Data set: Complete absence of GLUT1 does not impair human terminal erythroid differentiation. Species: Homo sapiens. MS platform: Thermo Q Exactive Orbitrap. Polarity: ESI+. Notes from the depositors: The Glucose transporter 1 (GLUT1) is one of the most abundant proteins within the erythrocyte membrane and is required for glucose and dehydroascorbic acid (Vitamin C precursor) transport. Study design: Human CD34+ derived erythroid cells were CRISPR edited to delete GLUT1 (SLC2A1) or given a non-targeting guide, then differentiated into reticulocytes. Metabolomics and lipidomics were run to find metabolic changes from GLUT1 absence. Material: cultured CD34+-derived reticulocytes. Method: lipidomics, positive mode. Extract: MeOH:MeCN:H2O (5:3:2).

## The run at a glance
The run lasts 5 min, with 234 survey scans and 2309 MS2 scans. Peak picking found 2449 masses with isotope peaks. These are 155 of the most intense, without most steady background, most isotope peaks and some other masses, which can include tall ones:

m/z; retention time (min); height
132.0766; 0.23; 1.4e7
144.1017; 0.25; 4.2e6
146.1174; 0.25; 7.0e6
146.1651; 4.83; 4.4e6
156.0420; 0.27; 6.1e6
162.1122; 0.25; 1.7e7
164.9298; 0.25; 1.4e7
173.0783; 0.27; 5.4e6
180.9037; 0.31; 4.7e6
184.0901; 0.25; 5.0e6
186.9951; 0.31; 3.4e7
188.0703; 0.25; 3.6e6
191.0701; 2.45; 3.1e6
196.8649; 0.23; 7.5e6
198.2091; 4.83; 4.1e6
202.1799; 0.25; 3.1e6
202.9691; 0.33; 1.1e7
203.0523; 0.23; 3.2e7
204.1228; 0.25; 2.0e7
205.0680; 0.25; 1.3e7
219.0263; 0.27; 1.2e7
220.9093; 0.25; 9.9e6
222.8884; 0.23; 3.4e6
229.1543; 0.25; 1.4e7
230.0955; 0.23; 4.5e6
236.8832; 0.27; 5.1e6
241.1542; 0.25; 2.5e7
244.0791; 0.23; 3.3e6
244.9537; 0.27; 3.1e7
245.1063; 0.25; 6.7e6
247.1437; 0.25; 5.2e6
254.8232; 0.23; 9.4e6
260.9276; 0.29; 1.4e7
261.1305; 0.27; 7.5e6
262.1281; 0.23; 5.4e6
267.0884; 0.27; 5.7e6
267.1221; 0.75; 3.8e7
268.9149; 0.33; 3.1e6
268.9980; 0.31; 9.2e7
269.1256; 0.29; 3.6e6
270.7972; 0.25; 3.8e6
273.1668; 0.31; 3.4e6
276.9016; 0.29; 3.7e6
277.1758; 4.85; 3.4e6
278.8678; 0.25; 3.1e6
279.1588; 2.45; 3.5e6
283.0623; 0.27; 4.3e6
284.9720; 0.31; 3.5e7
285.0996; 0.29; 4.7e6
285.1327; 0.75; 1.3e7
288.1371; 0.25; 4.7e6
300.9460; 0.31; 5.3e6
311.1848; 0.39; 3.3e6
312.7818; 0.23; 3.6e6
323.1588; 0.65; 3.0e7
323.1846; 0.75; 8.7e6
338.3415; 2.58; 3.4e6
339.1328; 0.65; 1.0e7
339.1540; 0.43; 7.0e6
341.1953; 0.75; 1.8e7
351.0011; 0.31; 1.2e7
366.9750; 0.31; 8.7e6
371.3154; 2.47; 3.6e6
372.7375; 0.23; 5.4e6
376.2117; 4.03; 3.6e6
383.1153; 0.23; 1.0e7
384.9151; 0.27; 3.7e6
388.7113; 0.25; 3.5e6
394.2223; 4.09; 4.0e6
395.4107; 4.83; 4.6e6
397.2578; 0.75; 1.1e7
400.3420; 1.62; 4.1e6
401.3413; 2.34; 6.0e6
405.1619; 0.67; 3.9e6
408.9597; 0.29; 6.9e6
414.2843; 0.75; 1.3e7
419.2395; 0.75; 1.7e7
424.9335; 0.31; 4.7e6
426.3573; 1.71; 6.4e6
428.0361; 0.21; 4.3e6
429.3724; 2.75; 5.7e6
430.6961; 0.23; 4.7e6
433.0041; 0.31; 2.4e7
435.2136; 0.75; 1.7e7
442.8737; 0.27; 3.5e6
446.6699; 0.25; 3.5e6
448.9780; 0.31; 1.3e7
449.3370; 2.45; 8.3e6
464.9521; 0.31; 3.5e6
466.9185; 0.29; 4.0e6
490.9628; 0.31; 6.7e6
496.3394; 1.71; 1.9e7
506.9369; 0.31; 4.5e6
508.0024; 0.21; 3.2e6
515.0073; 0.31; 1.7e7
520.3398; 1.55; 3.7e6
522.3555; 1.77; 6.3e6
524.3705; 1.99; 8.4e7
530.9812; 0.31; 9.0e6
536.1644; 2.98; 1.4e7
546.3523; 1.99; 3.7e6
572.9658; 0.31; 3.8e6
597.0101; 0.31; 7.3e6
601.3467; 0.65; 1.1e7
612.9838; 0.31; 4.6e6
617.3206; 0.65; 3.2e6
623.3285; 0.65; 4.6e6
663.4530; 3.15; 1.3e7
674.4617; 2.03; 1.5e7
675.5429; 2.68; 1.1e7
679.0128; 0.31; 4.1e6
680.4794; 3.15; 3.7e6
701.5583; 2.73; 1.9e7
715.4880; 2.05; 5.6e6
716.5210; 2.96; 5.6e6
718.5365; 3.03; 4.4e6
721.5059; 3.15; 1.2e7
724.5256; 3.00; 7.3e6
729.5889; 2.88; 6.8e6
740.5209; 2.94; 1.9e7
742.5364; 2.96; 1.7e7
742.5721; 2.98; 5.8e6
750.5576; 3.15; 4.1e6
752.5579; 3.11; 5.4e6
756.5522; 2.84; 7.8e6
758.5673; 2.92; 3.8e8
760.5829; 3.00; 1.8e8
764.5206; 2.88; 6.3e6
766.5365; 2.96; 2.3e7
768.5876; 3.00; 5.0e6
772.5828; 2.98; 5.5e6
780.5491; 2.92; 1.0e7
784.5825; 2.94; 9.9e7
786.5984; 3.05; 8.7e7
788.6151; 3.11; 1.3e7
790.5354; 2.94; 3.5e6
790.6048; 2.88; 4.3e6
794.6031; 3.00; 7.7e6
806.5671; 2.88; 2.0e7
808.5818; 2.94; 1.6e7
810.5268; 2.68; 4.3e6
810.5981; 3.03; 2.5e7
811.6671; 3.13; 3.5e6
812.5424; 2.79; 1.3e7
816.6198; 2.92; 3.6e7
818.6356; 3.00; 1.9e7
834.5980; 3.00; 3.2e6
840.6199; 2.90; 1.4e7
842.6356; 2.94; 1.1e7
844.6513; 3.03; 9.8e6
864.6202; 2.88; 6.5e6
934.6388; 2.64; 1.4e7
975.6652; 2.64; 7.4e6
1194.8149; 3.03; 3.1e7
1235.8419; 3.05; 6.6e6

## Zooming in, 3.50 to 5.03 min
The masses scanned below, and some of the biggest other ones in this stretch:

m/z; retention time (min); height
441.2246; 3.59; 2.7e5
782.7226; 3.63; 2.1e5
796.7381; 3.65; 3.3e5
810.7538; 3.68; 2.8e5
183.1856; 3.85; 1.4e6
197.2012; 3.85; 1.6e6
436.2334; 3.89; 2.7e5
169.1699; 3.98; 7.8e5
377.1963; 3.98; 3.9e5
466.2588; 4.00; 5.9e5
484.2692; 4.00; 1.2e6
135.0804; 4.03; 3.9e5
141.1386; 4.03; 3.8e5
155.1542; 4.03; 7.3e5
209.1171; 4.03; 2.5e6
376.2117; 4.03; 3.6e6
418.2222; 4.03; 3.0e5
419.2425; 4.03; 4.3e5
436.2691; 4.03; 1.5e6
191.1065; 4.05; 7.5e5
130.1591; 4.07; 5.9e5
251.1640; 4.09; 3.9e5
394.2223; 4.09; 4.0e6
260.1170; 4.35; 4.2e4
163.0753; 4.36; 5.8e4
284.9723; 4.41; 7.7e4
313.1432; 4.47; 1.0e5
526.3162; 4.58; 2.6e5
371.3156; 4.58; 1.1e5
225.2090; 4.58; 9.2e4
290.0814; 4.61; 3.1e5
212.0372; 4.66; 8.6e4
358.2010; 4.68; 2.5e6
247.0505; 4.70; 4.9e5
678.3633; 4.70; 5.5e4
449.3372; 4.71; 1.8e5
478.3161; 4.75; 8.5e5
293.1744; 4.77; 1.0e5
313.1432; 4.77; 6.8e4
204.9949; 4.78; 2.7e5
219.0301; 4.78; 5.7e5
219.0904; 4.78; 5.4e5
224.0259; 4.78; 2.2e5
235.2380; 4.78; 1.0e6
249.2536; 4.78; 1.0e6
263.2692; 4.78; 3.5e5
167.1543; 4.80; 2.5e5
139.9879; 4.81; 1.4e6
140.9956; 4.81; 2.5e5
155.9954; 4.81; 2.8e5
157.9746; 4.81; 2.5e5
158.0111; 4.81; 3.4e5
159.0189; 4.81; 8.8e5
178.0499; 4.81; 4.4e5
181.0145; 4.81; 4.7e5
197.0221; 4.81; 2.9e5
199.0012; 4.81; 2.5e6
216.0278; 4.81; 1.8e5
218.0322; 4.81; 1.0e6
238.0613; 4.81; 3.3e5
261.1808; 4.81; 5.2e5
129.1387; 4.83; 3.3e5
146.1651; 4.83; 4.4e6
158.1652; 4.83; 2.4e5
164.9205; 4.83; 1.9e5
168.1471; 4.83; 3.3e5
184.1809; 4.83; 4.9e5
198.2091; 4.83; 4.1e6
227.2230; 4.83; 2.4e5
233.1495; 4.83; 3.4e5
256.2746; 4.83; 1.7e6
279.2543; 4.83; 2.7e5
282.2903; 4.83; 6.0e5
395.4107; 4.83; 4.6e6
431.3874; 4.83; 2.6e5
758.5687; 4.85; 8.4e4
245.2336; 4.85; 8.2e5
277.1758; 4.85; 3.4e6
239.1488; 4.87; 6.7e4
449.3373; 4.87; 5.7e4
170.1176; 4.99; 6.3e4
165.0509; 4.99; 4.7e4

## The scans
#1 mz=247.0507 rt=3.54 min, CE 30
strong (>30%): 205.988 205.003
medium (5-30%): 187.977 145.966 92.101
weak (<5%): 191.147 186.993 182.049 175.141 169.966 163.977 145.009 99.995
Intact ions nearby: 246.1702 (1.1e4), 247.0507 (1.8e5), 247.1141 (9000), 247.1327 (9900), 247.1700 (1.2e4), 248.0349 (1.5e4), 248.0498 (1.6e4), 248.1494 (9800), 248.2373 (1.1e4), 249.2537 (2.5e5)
Reads as inorganic or metal-containing ion.

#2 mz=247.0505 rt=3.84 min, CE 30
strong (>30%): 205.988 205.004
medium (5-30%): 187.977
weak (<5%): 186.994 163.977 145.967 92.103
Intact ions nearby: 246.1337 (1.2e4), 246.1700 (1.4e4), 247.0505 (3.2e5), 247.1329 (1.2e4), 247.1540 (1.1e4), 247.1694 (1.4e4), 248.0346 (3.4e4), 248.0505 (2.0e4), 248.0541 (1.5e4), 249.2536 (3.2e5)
Reads as inorganic or metal-containing ion.

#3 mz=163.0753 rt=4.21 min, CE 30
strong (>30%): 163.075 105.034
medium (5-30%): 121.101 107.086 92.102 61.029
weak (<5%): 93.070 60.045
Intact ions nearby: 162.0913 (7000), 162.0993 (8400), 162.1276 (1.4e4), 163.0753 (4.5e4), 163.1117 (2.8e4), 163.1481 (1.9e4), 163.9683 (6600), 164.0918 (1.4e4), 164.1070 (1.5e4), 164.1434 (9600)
The ion is C10H11O2+.
Peak assignments: 163.075: C10H11O2+ precursor; 107.086: C8H11+ loss of C2O2; 105.034: C7H5O+ loss of C3H6O; 93.070: C7H9+ loss of C3H2O2; 61.029: C2H5O2+ loss of C8H6
Ranked candidates for C10H10O2 [M+H]+: Allyl benzoate, C=CCOC(=O)c1ccccc1: 38%; Benzoylacetone, CC(=O)CC(=O)c1ccccc1: 10%; cyclopropyl benzoate, O=C(OC1CC1)c1ccccc1: 6%; other: 46%

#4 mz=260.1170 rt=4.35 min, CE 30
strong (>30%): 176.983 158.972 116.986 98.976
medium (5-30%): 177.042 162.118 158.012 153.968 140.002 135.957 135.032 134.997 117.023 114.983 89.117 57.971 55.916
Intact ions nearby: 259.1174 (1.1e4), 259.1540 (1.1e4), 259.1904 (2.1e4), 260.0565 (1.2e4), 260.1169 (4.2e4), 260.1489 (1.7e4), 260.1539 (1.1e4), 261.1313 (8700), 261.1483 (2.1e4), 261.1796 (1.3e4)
Probably not a sample metabolite as such: calcium adduct ion, CaC10H22NO4+. The spectrum may be mixed.

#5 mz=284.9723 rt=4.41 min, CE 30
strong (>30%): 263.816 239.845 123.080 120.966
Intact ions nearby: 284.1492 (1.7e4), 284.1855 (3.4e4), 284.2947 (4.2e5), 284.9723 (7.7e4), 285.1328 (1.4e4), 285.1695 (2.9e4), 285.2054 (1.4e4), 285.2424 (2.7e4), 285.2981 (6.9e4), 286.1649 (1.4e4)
Reads as inorganic or metal-containing ion. The spectrum may be mixed.

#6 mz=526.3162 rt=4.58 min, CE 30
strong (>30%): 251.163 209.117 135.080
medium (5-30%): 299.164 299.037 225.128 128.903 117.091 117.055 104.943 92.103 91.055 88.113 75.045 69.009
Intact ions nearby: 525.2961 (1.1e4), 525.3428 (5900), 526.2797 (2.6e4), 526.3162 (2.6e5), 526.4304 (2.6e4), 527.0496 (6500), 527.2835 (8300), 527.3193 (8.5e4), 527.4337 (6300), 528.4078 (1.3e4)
Ion C31H44NO6+, likely [M+NH4]+ of C31H40O6; structure open. Class: Benzene and substituted derivatives.
Peak assignments: 225.128: C16H17O+; 209.117: C12H17O3+; 135.080: C9H11O+; 117.091: C6H13O2+; 117.055: C5H9O3+; 91.055: C7H7+; 75.045: C3H7O2+
Ranked candidates for C31H40O6 [M+NH4]+: CC(C)OCC(O)COc1ccc(C(C)(C)c2ccc(OCC(O)COCc3ccccc3)cc2)cc1 (in silico): 21%; other: 79%

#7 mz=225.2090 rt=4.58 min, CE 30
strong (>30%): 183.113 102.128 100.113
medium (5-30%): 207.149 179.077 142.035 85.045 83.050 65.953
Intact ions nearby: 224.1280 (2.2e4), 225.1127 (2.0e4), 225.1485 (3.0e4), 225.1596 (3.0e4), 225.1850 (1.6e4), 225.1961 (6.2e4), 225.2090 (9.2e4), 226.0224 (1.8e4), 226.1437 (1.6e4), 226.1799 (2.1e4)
Not annotated. The spectrum may be mixed.

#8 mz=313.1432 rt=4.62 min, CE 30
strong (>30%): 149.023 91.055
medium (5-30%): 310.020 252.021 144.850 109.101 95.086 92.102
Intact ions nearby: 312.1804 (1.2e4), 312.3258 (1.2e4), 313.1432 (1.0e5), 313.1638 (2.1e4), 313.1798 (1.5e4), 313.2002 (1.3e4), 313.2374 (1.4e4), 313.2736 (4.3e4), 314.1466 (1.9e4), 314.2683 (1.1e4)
[M+H]+ of C19H20O4: Benzyl butyl phthalate, CCCCOC(=O)c1ccccc1C(=O)OCc1ccccc1, or an isomer much like it. Class: Benzene and substituted derivatives.
Peak assignments: 149.023: C8H5O3+ loss of C11H16O; 109.101: C8H13+; 95.086: C7H11+; 91.055: C7H7+

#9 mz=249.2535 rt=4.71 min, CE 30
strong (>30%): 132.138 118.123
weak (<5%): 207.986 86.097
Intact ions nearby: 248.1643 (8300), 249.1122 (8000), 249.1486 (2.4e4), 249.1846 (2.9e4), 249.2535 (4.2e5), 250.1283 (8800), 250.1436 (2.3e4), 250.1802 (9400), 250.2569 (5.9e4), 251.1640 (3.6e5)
No annotation.

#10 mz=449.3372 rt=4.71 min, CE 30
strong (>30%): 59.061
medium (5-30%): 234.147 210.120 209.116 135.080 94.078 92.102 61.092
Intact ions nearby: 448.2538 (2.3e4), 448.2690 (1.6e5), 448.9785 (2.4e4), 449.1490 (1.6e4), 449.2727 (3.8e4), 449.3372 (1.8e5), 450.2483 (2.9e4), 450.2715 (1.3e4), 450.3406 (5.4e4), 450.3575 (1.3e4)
Best ion formula, uncertain: C26H45N2O4+. This scan alone may not settle the call.
Peak assignments: 135.080: C9H11O+; 59.061: C2H7N2+

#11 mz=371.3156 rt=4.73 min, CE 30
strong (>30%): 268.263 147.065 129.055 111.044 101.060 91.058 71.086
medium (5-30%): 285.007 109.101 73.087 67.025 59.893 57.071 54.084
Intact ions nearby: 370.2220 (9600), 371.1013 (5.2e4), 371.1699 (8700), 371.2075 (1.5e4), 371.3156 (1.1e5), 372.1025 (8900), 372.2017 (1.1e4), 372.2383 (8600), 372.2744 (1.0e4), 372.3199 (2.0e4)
The ion is C22H43O4+. This scan alone may not settle the call.
Peak assignments: 147.065: C6H11O4+; 129.055: C6H9O3+; 111.044: C6H7O2+; 109.101: C8H13+; 101.060: C5H9O2+; 71.086: C5H11+; 57.071: C4H9+

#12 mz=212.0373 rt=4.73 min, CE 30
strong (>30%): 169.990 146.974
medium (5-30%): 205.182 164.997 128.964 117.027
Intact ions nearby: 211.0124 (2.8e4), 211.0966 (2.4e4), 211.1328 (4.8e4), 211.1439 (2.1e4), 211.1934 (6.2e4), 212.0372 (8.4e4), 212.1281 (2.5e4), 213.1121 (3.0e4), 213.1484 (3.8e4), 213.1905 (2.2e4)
Probably not a sample metabolite as such: iron adduct ion, FeC8H14NO2+. The spectrum may be mixed.

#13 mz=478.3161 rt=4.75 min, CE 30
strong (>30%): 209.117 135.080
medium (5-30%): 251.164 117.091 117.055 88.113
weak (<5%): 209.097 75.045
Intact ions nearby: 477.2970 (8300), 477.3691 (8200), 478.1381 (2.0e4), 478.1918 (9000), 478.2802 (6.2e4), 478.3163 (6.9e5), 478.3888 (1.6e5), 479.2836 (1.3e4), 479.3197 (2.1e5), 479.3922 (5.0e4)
Best ion formula, uncertain: C27H44NO6+. Class: Benzene and substituted derivatives.
Peak assignments: 251.164: C15H23O3+; 209.117: C12H17O3+; 135.080: C9H11O+; 117.091: C6H13O2+; 117.055: C5H9O3+; 75.045: C3H7O2+

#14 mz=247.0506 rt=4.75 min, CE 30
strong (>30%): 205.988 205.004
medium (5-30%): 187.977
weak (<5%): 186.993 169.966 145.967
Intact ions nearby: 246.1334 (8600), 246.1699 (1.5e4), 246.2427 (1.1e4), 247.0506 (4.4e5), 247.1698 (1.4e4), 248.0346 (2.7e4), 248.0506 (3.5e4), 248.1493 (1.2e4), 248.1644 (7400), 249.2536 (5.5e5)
Reads as inorganic or metal-containing ion.

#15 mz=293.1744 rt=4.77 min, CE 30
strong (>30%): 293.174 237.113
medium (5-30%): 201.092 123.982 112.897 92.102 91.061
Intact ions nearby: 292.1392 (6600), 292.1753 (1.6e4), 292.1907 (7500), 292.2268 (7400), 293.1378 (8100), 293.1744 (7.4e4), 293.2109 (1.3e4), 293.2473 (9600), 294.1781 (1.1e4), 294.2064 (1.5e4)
Best ion formula, uncertain: C17H25O4+. This scan alone may not settle the call.

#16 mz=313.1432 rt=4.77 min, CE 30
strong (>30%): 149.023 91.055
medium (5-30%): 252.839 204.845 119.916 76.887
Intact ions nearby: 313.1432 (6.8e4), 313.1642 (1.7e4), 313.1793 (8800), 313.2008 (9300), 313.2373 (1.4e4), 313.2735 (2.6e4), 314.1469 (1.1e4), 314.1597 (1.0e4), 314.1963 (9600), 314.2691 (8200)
Tentatively Benzyl butyl phthalate, CCCCOC(=O)c1ccccc1C(=O)OCc1ccccc1 or a related isomer (C19H20O4, [M+H]+). Class: Benzene and substituted derivatives. The spectrum may be mixed.
Peak assignments: 149.023: C8H5O3+ loss of C11H16O; 91.055: C7H7+

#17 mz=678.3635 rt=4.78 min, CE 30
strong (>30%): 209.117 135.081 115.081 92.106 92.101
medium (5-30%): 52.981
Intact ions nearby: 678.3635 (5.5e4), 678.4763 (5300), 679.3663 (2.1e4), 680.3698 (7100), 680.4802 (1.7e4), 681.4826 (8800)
The ion is C39H52NO9+. This scan alone may not settle the call. Some main peaks are unassigned, so the spectrum may be mixed.

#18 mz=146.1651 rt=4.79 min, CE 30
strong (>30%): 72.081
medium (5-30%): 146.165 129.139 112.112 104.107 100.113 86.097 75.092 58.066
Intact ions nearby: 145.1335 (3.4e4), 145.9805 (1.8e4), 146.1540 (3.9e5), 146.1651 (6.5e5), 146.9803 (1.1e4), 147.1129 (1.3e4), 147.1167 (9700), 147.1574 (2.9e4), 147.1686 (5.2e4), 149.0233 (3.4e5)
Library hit: spermidine; C7H19N3; [M+H]+; NCCCCNCCCN.
Peak assignments: 146.165: C7H20N3+ precursor; 129.139: C7H17N2+ loss of NH3; 75.092: C3H11N2+ loss of C4H9N; 72.081: C4H10N+ (piece *CCCCN); 58.066: C3H8N+ loss of C4H12N2

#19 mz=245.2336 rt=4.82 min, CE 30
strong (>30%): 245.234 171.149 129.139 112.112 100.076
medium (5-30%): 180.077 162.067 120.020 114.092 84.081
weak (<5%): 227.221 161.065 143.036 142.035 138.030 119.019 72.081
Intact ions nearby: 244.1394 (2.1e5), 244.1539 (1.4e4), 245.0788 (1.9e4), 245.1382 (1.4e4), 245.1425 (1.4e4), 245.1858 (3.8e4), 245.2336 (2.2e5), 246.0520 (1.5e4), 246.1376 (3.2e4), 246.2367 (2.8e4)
Putatively N1-acetylspermine (C12H28N4O, [M+H]+): CC(O)=NCCCNCCCCNCCCN.
Peak assignments: 245.234: C12H29N4O+ precursor; 171.149: C9H19N2O+ (piece *CCCCNCCCN=C(C)O); 129.139: C7H17N2+ (piece *CCCCNCCCN); 112.112: C7H14N+ loss of C5H15N3O; 100.076: C5H10NO+ (piece *CCCN=C(C)O); 84.081: C5H10N+ loss of C7H19N3O; 72.081: C4H10N+ loss of C8H19N3O

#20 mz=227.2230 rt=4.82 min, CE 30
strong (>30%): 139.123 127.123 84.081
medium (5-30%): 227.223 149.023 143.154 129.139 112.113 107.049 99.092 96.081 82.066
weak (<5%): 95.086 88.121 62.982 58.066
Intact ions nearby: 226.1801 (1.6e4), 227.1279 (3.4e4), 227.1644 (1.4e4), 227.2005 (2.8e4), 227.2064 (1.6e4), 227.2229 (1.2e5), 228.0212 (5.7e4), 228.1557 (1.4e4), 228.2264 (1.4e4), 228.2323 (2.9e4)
Ion C12H27N4+, likely [M+H]+ of C12H26N4; structure open.
Peak assignments: 227.223: C12H27N4+ precursor; 143.154: C8H19N2+ loss of C4H8N2; 139.123: C8H15N2+ loss of C4H12N2; 129.139: C7H17N2+ loss of C5H10N2; 127.123: C7H15N2+ loss of C5H12N2; 112.113: C7H14N+ loss of C5H13N3; 99.092: C5H11N2+ loss of C7H16N2; 96.081: C6H10N+ loss of C6H17N3; 95.086: C7H11+ loss of C5H16N4; 84.081: C5H10N+ loss of C7H17N3; 82.066: C5H8N+ loss of C7H19N3; 58.066: C3H8N+ loss of C9H19N3
Ranked candidates for C12H26N4 [M+H]+: 1,5,9,13-tetrazacyclohexadec-13-ene, C1=NCCCNCCCNCCCNCC1: 28%; 2-[4-(1,3-diazinan-2-yl)butyl]-1,3-diazinane, C1CNC(CCCCC2NCCCN2)NC1: 6%; 1,4,8,11-tetrazabicyclo[6.6.2]hexadecane, C1CNCCN2CCCNCCN(C1)CC2: 5%; 1-[4-(1,3-diazinan-2-yl)butyl]-1,3-diazinane, C1CNC(CCCCN2CCCNC2)NC1: 3%; other: 58%

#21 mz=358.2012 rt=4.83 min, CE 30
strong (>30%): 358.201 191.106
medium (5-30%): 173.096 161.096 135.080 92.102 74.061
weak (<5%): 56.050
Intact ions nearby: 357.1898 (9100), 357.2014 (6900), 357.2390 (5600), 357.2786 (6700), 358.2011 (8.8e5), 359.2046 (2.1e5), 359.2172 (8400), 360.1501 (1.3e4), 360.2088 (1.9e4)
Likely Bisphenol A diglycidyl ether, CC(C)(c1ccc(OCC2CO2)cc1)c1ccc(OCC2CO2)cc1 (C21H24O4, [M+NH4]+). Class: Benzene and substituted derivatives.
Peak assignments: 358.201: C21H28NO4+ precursor; 191.106: C12H15O2+ (piece *C(C)(C)c1ccc(OCC2CO2)cc1); 173.096: C12H13O+ loss of C9H15NO3; 161.096: C11H13O+ loss of C10H15NO3; 135.080: C9H11O+
Ranked candidates for C21H24O4 [M+NH4]+: Bisphenol A diglycidyl ether, CC(C)(c1ccc(OCC2CO2)cc1)c1ccc(OCC2CO2)cc1: 88%; other: 12%

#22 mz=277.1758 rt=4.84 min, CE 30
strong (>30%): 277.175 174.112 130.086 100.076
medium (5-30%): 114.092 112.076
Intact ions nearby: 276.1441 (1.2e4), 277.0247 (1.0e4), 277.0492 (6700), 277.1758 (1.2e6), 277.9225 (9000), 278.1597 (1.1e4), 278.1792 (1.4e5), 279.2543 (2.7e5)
Ion C12H25N2O5+, likely [M+H]+ of C12H24N2O5; structure open.
Peak assignments: 277.175: C12H25N2O5+ precursor; 174.112: C8H16NO3+ loss of C4H9NO2; 130.086: C6H12NO2+ loss of C6H13NO3; 114.092: C6H12NO+ loss of C6H13NO4; 112.076: C6H10NO+ loss of C6H15NO4; 100.076: C5H10NO+ loss of C7H15NO4
Ranked candidates for C12H24N2O5 [M+H]+: [O-][N+]1(CCOCC[N+]2([O-])CCOCC2)CCOCC1 (in silico): 15%; 4-[2-(2-morpholin-4-yloxyethoxy)ethoxy]morpholine, C(CON1CCOCC1)OCCON1CCOCC1: 4%; other: 81%

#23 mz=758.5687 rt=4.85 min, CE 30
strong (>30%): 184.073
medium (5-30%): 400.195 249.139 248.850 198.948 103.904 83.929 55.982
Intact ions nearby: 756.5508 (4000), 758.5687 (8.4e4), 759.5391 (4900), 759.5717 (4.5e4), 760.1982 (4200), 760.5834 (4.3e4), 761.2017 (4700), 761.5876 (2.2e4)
PC 34:2, C42H80NO8P, [M+H]+; phosphatidylcholine by its class-specific fragments.
Peak assignments: 184.073: C5H15NO4P+

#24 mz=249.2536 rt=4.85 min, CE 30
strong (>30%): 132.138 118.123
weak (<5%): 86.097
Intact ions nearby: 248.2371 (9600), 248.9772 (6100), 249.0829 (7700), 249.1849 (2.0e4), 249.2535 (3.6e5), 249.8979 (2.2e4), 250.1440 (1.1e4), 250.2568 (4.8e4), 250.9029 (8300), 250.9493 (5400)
No annotation.

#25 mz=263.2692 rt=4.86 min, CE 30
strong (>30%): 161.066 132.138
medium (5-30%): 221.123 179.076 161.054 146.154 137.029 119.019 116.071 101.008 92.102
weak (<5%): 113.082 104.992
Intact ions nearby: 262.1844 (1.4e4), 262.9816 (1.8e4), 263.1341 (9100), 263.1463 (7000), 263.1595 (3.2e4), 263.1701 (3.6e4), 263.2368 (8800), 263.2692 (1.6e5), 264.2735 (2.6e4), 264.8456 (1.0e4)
Best ion formula, uncertain: C14H35N2O2+.
Peak assignments: 146.154: C8H20NO+ loss of C6H15NO; 132.138: C7H18NO+ loss of C7H17NO

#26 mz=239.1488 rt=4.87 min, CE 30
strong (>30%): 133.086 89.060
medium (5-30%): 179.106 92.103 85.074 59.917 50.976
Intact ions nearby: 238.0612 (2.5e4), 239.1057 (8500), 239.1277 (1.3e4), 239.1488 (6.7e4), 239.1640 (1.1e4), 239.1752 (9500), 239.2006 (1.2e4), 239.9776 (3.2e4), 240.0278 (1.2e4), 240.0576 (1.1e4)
Likely pentaethylene glycol, OCCOCCOCCOCCOCCO (C10H22O6, [M+H]+). The spectrum may be mixed.
Peak assignments: 133.086: C6H13O3+ (piece *CCOCCOCCO); 89.060: C4H9O2+ (piece *CCOCCO)
Ranked candidates for C10H22O6 [M+H]+: pentaethylene glycol, OCCOCCOCCOCCOCCO: 77%; other: 23%

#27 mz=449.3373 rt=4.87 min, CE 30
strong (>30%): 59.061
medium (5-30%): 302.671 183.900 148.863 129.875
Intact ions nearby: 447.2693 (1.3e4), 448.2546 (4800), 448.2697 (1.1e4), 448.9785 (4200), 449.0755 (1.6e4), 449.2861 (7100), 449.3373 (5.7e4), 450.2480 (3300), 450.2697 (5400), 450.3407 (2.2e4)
Best ion formula, uncertain: C26H45N2O4+.
Peak assignments: 59.061: C2H7N2+
Ranked candidates for C26H41NO4 [M+NH4]+: CC(CCC(=O)NCC(=O)O)C1CCC2C3CC=C4CC(O)CCC4(C)C3CCC12C: 14%; other: 86%

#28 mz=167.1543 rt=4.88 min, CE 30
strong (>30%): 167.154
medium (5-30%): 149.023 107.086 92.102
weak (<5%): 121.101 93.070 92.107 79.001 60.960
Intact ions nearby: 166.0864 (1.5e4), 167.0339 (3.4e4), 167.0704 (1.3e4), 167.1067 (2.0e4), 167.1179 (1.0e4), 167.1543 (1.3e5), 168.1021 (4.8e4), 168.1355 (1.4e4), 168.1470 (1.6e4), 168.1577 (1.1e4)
The ion is C10H19N2+. Another ion of the same compound would help confirm this.

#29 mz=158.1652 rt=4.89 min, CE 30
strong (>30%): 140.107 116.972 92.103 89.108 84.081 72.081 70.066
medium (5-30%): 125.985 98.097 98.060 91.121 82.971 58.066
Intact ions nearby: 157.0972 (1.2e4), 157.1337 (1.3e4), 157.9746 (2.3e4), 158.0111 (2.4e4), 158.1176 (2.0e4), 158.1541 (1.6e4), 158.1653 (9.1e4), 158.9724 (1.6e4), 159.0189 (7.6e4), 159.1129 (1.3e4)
Ion C8H20N3+, likely [M+H]+ of C8H19N3; structure open. The spectrum may be mixed.
Peak assignments: 98.097: C6H12N+ loss of C2H8N2; 89.108: C4H13N2+ loss of C4H7N; 84.081: C5H10N+ loss of C3H10N2; 72.081: C4H10N+ loss of C4H10N2; 70.066: C4H8N+ loss of C4H12N2; 58.066: C3H8N+ loss of C5H12N2
Ranked candidates for C8H19N3 [M+H]+: N'-[3-(aziridin-1-yl)propyl]propane-1,3-diamine, NCCCNCCCN1CC1: 20%; NCC=CCNCCCCN (in silico): 12%; other: 68%

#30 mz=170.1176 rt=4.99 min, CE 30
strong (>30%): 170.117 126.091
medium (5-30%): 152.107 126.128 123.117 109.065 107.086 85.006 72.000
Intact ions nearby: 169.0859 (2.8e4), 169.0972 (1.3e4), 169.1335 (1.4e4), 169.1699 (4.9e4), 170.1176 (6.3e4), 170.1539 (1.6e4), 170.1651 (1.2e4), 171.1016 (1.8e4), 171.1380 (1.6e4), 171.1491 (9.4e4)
The ion is C9H16NO2+.
Peak assignments: 170.117: C9H16NO2+ precursor; 152.107: C9H14NO+ loss of H2O; 126.128: C8H16N+ loss of CO2; 126.091: C7H12NO+ loss of C2H4O; 109.065: C7H9O+ loss of C2H7NO; 107.086: C8H11+ loss of CH5NO2

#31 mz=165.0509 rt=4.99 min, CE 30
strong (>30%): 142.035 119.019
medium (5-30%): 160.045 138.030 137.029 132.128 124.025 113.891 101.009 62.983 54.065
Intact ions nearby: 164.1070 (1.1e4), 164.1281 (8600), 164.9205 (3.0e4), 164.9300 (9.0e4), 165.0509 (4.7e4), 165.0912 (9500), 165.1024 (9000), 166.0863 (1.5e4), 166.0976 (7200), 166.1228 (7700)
Probably not a sample metabolite as such: magnesium adduct ion, MgC6H9N2O2+. The spectrum may be mixed.

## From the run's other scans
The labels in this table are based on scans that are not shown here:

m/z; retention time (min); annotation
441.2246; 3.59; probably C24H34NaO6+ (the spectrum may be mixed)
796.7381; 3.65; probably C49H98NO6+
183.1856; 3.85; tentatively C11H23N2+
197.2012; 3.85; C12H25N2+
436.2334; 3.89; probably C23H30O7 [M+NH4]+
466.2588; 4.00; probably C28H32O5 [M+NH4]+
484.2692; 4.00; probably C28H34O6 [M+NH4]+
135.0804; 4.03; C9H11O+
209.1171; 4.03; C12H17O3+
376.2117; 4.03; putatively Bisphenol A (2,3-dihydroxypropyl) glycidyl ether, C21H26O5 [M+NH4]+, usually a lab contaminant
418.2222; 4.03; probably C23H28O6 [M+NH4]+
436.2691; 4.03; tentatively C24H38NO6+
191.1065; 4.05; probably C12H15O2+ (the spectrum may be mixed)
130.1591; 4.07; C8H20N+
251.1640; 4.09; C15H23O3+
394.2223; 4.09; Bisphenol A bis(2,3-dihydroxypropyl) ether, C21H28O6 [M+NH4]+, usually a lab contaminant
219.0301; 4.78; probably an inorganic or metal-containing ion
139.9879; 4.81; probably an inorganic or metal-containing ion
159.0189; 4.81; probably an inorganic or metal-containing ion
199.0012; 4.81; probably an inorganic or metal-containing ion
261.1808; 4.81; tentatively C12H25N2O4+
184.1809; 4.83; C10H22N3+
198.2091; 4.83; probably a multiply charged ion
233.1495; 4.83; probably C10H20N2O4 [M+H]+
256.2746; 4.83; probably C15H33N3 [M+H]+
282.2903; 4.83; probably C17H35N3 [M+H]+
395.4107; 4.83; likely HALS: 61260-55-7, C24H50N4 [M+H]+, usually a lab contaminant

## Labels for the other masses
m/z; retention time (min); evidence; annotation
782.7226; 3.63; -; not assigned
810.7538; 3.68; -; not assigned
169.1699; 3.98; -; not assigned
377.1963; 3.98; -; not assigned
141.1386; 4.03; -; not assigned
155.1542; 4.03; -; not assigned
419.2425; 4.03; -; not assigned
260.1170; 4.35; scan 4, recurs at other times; probably a calcium adduct ion (perhaps background, or a peak's tail)
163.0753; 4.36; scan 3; C10H11O2+
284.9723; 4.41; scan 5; probably an inorganic or metal-containing ion
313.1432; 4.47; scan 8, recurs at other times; Benzyl butyl phthalate or an isomer, C19H20O4 [M+H]+, usually a lab contaminant (perhaps background, or a peak's tail)
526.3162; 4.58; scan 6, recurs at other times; probably C31H40O6 [M+NH4]+ (perhaps background, or a peak's tail)
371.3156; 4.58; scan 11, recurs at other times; probably C22H43O4+ (perhaps background, or a peak's tail)
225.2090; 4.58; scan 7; not assigned
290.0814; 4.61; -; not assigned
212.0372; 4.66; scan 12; probably an iron adduct ion
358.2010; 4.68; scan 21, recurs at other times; likely Bisphenol A diglycidyl ether, C21H24O4 [M+NH4]+, usually a lab contaminant (perhaps background, or a peak's tail)
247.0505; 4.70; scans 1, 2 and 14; probably an inorganic or metal-containing ion
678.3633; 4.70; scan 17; probably C39H52NO9+ (the spectrum may be mixed)
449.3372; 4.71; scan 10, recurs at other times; tentatively C26H45N2O4+ (perhaps background, or a peak's tail)
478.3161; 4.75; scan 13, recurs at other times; tentatively C27H44NO6+ (perhaps background, or a peak's tail)
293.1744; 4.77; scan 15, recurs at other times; tentatively C17H25O4+ (perhaps background, or a peak's tail)
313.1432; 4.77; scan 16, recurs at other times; tentatively Benzyl butyl phthalate or an isomer, C19H20O4 [M+H]+ (the spectrum may be mixed), usually a lab contaminant (perhaps background, or a peak's tail)
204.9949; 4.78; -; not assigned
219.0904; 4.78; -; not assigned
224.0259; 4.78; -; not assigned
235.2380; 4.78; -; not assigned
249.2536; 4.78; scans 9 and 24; not assigned
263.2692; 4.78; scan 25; tentatively C14H35N2O2+
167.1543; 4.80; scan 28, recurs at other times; probably C10H19N2+ (perhaps background, or a peak's tail)
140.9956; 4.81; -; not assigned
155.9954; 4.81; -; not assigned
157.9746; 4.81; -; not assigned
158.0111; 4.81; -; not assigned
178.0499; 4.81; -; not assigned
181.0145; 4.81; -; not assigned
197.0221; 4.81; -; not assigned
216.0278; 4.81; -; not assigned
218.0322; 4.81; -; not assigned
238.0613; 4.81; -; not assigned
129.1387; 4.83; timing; probably [M+H-NH3]+ of the molecule that gives 146.1651 (putatively spermidine)
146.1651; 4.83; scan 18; putatively spermidine, C7H19N3 [M+H]+
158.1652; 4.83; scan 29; probably C8H19N3 [M+H]+ (the spectrum may be mixed)
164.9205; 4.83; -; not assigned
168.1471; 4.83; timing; probably [M+Na]+ of the molecule that gives 146.1651 (putatively spermidine)
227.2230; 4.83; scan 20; probably C12H26N4 [M+H]+
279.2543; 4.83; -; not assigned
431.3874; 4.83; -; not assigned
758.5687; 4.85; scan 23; PC 34:2, C42H80NO8P [M+H]+
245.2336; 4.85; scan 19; putatively N1-acetylspermine, C12H28N4O [M+H]+
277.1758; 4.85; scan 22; probably C12H24N2O5 [M+H]+
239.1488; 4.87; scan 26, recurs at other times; likely pentaethylene glycol, C10H22O6 [M+H]+ (the spectrum may be mixed), usually a lab contaminant (perhaps background, or a peak's tail)
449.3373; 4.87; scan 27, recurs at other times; tentatively C26H45N2O4+ (perhaps background, or a peak's tail)
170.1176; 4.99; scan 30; C9H16NO2+
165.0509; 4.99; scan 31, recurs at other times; probably a magnesium adduct ion (perhaps background, or a peak's tail)

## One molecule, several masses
- At 4.83 min, 3 masses probably come from one molecule, putatively spermidine (C7H19N3): 146.1651 [M+H]+, 168.1471 [M+Na]+ and 129.1387 [M+H-NH3]+.